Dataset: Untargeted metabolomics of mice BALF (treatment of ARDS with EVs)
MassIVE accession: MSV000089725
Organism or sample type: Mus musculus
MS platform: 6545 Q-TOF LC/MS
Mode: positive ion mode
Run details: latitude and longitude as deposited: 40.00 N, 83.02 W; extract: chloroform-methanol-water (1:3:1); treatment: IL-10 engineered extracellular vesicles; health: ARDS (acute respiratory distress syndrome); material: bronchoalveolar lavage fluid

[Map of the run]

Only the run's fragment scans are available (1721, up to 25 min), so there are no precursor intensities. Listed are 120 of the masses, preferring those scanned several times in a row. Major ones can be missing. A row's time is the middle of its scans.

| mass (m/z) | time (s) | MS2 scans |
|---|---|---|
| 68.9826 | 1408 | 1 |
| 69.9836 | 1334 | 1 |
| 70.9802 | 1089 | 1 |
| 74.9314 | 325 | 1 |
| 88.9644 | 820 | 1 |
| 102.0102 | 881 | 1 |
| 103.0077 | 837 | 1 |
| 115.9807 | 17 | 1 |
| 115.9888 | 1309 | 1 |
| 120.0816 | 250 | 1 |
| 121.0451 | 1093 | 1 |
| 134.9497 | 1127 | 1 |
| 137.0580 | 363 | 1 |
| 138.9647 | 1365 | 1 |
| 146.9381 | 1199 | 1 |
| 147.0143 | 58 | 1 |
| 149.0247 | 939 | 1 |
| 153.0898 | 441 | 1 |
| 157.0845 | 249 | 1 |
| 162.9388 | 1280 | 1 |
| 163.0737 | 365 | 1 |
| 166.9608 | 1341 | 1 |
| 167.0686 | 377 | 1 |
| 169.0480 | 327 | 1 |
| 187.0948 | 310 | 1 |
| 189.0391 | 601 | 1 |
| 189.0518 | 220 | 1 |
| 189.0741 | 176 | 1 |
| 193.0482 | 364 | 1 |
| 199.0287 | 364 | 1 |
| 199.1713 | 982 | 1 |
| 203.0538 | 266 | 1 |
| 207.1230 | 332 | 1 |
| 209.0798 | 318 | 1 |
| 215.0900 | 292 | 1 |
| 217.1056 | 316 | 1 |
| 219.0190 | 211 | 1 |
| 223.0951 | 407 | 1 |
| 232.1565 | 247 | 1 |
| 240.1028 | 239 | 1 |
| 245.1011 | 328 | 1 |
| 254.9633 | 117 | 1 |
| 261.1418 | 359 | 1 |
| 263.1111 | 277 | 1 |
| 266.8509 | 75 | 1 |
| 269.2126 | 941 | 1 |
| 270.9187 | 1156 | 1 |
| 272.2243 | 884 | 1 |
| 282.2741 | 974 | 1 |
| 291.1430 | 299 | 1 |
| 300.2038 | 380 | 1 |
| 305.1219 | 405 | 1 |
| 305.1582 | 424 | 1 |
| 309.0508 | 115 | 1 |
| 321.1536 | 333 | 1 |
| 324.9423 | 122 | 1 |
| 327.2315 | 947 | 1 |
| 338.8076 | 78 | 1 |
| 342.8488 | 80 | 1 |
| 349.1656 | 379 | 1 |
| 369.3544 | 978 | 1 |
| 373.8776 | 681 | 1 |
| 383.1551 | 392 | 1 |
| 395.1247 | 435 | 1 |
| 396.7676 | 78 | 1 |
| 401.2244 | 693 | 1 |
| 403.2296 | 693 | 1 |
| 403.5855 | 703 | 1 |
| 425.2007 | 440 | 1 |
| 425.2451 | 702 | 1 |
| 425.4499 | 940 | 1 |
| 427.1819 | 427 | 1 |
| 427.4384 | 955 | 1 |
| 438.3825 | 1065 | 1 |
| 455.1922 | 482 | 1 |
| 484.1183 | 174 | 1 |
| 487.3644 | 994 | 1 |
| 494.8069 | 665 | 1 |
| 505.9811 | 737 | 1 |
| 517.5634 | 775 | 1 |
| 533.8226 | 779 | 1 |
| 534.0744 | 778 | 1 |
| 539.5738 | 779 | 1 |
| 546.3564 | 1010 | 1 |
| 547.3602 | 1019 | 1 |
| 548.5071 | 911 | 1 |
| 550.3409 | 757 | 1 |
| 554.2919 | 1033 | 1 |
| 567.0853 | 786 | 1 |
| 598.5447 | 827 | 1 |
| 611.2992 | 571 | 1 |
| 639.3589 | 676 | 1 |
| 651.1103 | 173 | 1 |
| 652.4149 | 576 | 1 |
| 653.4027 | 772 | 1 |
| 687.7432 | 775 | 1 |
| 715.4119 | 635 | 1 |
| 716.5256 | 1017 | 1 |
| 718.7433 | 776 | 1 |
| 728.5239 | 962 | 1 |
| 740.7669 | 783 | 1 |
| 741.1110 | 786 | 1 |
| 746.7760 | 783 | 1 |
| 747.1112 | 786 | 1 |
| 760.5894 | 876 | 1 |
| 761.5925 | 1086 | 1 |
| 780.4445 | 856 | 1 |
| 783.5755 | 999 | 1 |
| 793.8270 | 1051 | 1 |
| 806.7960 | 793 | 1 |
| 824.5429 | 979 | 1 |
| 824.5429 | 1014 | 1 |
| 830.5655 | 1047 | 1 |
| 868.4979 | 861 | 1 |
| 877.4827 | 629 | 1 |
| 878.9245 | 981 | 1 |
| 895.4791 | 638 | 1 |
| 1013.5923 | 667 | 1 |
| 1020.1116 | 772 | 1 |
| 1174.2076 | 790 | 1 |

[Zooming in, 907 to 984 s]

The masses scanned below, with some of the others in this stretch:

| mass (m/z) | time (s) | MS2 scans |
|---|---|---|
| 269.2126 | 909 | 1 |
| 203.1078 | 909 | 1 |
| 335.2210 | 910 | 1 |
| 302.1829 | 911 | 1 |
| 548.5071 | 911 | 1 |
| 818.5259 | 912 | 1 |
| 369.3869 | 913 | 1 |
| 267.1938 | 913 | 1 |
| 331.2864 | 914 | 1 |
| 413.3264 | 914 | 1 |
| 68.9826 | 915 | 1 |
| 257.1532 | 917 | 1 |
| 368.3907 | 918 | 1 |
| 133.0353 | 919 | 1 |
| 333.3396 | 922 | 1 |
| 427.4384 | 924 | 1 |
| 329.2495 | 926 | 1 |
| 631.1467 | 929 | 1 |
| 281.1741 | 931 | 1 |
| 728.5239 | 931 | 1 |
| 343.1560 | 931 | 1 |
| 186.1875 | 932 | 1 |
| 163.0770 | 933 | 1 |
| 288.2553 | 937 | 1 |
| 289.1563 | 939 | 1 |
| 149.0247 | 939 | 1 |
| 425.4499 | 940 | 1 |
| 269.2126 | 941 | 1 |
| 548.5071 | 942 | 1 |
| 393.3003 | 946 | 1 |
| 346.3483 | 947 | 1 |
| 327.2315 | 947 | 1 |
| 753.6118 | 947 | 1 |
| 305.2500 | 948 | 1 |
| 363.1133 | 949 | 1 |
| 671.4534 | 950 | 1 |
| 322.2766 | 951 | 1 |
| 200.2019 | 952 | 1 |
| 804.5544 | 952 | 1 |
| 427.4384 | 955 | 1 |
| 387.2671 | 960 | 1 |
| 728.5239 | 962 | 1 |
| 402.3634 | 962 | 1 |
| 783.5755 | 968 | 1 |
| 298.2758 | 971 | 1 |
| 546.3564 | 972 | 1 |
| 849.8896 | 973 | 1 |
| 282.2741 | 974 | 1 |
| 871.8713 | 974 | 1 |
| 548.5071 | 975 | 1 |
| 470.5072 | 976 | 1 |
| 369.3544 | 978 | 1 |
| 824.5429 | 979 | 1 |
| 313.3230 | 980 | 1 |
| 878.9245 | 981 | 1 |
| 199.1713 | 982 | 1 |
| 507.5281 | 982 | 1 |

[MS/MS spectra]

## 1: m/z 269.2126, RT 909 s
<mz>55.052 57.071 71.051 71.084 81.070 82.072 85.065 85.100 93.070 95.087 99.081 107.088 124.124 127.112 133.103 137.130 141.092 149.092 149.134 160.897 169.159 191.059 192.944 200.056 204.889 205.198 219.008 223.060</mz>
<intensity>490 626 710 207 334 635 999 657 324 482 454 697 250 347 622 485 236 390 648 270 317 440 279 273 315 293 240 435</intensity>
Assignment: Composition C16H29O3+; not identified further. Much of the strong signal is not assigned to this ion.

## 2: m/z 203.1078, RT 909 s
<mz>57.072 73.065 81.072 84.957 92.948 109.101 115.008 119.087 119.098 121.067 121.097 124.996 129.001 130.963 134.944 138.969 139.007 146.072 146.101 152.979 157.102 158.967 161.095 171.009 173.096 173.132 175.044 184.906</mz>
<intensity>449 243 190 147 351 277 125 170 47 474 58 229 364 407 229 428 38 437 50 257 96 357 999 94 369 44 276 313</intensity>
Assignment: Best ion formula, uncertain: C13H15O2+. Much of the strong signal is not assigned to this ion.

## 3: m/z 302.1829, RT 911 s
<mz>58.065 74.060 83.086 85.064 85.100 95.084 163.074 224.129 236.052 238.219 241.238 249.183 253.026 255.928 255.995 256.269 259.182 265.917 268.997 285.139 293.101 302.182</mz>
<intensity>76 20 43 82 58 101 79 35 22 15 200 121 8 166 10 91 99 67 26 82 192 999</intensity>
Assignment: Formula: undetermined. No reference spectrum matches.

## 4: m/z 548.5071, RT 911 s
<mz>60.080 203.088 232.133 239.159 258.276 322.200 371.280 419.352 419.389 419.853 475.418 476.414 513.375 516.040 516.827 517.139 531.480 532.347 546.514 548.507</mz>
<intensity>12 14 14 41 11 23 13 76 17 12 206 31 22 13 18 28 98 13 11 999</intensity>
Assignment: Best ion formula, uncertain: C35H66NO3+.
Peaks: 548.507 C35H66NO3+ precursor; 531.480 C35H63O3+ (loss of NH3); 476.414 C30H54NO3+ (loss of C5H12); 475.418 C31H55O3+ (loss of C4H11N); 419.389 C28H51O2+; 60.080 C3H10N+

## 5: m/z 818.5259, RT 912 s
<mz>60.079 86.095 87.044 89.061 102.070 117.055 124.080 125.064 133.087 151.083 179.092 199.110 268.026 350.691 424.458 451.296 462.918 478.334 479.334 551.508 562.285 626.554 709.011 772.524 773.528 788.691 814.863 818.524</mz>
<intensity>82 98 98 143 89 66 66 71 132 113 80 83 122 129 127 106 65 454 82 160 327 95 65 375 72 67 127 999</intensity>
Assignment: Formula: undetermined. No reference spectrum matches.

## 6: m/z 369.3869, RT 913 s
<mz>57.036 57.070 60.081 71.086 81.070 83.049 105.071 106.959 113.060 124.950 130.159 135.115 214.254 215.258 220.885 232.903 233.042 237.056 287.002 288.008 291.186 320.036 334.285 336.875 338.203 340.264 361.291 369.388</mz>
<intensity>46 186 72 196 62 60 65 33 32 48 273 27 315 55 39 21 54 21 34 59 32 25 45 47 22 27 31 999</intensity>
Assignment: Ranked ion formulas (unconfirmed): C23H49N2O+, score 0.33. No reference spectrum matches.

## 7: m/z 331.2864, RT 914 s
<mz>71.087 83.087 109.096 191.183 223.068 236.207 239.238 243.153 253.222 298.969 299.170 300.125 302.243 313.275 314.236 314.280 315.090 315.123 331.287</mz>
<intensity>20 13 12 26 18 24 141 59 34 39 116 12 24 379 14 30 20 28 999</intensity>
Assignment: Likely formula C19H38O4 ([M+H]+, ion C19H39O4+).
Peaks: 331.287 C19H39O4+ precursor; 313.275 C19H37O3+ (loss of H2O); 239.238 C16H31O+ (loss of C3H8O3)

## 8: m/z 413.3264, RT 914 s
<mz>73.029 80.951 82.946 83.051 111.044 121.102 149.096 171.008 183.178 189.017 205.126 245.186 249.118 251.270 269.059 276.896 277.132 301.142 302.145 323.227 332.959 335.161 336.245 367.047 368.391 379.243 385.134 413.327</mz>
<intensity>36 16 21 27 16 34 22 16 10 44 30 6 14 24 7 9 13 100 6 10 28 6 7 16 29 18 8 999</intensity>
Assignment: Best ion formula, uncertain: C22H46NaO5+. Another ion of the same compound would help confirm this.

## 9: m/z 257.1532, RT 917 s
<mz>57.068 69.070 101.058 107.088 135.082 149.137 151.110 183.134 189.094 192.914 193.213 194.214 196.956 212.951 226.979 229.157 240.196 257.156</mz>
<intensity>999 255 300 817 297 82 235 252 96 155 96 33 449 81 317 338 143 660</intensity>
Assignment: Neutral losses: CO to 229.157. Formula: undetermined. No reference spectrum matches.

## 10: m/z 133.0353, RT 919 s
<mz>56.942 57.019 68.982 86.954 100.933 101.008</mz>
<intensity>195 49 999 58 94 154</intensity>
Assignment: Probably not a sample metabolite as such: magnesium adduct ion, MgC3H9O4+.

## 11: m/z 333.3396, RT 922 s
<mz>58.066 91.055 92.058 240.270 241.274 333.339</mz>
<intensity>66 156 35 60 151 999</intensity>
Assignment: Formula: undetermined. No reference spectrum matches.

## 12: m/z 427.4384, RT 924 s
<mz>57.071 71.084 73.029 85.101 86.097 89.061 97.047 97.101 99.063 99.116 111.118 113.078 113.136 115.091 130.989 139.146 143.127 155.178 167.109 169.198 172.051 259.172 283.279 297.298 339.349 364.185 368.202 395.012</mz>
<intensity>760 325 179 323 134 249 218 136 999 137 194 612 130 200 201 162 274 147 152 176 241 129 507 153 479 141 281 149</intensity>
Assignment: Formula: undetermined. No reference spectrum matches.

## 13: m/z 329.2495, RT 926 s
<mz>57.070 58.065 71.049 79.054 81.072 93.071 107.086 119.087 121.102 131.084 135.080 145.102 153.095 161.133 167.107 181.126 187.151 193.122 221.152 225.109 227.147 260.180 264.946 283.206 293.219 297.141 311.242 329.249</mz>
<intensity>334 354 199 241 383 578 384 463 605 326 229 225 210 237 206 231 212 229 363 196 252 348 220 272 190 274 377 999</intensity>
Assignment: Composition C22H33O2+; not identified further.

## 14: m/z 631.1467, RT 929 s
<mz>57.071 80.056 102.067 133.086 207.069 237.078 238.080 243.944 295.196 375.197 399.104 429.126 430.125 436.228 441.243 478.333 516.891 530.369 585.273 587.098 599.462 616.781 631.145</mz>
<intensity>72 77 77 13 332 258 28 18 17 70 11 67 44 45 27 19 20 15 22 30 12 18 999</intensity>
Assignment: Best ion formula, uncertain: C31H28NaO13+. Another ion of the same compound would help confirm this.

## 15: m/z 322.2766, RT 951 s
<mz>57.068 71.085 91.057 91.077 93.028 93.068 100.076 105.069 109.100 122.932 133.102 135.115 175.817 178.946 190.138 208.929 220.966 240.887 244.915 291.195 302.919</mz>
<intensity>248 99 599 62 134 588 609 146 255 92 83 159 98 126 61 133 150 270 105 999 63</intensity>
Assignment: Composition C20H36NO2+; not identified further. Much of the strong signal is not assigned to this ion.

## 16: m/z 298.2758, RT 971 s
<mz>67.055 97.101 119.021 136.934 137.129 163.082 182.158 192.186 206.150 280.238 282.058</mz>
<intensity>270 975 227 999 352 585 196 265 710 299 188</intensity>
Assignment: Composition C18H36NO2+; not identified further.

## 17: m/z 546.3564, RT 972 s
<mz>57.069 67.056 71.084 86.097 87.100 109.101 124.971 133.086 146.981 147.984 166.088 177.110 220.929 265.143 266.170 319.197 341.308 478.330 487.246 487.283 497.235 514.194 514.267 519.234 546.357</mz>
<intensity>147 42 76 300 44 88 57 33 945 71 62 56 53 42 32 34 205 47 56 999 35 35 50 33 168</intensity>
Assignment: Neutral losses: C3H9N to 487.283. Formula: undetermined. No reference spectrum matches.

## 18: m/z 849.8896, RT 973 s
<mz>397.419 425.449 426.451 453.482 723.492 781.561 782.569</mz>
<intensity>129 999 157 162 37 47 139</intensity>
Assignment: Best ion formula, uncertain: C54H113N4O2+. Another ion of the same compound would help confirm this.
Peaks: 453.482 C29H61N2O+; 425.449 C27H57N2O+; 397.419 C25H53N2O+

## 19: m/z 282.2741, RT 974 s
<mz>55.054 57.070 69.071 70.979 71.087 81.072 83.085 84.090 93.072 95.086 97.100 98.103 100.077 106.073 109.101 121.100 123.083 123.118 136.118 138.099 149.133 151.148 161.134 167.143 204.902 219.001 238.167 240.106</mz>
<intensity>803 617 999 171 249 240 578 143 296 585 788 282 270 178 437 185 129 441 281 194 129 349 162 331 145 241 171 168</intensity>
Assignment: Formula: undetermined. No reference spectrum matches.

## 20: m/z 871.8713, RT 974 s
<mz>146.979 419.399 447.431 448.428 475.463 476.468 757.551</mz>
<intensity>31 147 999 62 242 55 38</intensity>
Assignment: Best ion formula, uncertain: C54H112N4NaO2+. Another ion of the same compound would help confirm this.
Peaks: 447.431 C27H56N2NaO+; 419.399 C25H52N2NaO+

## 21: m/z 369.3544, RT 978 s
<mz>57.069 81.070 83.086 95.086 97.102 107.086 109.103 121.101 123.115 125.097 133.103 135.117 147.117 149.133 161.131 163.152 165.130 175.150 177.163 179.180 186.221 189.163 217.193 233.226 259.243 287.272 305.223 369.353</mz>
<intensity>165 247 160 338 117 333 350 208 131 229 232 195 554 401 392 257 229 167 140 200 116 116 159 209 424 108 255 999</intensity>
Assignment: [M+H-H2O]+ of C27H46O; a weak lead is Cholesterol, CC(C)CCCC(C)C1CCC2C3CC=C4CC(O)CCC4(C)C3CCC12C or something close to it.

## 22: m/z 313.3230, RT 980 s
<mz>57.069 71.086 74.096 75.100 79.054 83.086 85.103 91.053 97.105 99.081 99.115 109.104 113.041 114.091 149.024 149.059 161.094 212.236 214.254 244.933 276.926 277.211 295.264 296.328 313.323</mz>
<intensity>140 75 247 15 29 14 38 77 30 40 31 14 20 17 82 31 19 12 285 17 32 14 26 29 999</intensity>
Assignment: Formula: undetermined. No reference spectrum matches.

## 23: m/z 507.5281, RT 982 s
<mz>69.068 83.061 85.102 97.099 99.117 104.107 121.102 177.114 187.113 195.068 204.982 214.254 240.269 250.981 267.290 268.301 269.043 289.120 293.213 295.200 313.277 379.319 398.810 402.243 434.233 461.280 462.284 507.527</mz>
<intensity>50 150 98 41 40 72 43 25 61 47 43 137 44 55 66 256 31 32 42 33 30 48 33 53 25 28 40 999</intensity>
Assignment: Ranked ion formulas (unconfirmed): C33H67N2O+, score 0.33. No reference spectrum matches.

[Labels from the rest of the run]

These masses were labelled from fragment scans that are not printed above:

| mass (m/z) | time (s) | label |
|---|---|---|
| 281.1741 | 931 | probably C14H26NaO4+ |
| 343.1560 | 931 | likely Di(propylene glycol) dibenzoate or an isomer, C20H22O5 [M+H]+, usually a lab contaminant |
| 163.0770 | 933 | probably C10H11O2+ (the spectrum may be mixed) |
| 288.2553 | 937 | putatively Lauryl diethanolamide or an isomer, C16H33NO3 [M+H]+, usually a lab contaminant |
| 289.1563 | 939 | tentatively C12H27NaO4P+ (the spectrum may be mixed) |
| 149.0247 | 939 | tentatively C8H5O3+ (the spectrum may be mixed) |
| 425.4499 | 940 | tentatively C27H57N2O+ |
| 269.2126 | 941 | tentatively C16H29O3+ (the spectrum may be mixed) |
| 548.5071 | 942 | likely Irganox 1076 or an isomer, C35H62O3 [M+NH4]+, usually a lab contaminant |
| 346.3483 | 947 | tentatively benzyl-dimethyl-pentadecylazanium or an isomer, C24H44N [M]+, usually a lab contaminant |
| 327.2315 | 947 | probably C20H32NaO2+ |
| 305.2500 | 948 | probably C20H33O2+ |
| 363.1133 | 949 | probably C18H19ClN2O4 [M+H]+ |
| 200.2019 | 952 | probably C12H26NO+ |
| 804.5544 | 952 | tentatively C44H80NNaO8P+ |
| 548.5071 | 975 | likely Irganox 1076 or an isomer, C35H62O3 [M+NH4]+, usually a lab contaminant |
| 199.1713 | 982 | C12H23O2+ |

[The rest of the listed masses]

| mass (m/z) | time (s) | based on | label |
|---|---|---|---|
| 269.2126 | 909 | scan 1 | probably C16H29O3+ (the spectrum may be mixed) |
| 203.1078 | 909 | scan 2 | tentatively C13H15O2+ (the spectrum may be mixed) |
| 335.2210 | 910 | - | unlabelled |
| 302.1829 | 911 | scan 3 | unlabelled |
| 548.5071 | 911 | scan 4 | tentatively C35H66NO3+ |
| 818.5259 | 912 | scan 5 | unlabelled |
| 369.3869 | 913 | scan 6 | unlabelled |
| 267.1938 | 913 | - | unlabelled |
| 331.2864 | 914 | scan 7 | probably C19H38O4 [M+H]+ |
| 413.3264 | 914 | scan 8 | tentatively C22H46NaO5+ |
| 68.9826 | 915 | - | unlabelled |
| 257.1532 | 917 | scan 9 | unlabelled |
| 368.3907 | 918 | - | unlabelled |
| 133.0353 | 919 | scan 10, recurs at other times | probably a magnesium adduct ion (perhaps background, or a peak's tail) |
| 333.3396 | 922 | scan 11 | unlabelled |
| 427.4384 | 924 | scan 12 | unlabelled |
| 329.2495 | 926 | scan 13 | probably C22H33O2+ |
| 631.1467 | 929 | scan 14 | tentatively C31H28NaO13+ |
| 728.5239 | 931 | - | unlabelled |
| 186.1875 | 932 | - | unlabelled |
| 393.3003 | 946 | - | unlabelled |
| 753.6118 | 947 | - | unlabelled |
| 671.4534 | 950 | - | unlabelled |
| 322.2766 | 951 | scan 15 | probably C20H36NO2+ (the spectrum may be mixed) |
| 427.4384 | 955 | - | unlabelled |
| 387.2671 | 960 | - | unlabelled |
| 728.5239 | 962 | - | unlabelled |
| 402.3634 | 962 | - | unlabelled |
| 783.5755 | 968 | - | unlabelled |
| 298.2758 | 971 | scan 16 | probably C18H36NO2+ |
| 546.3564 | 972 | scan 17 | unlabelled |
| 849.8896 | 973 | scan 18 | tentatively C54H113N4O2+ |
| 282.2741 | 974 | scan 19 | unlabelled |
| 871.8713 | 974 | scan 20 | tentatively C54H112N4NaO2+ |
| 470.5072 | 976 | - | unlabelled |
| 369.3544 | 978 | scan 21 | tentatively Cholesterol or an isomer, C27H46O [M+H-H2O]+ |
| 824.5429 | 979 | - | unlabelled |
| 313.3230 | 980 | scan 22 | unlabelled |
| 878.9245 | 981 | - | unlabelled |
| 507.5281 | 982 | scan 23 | unlabelled |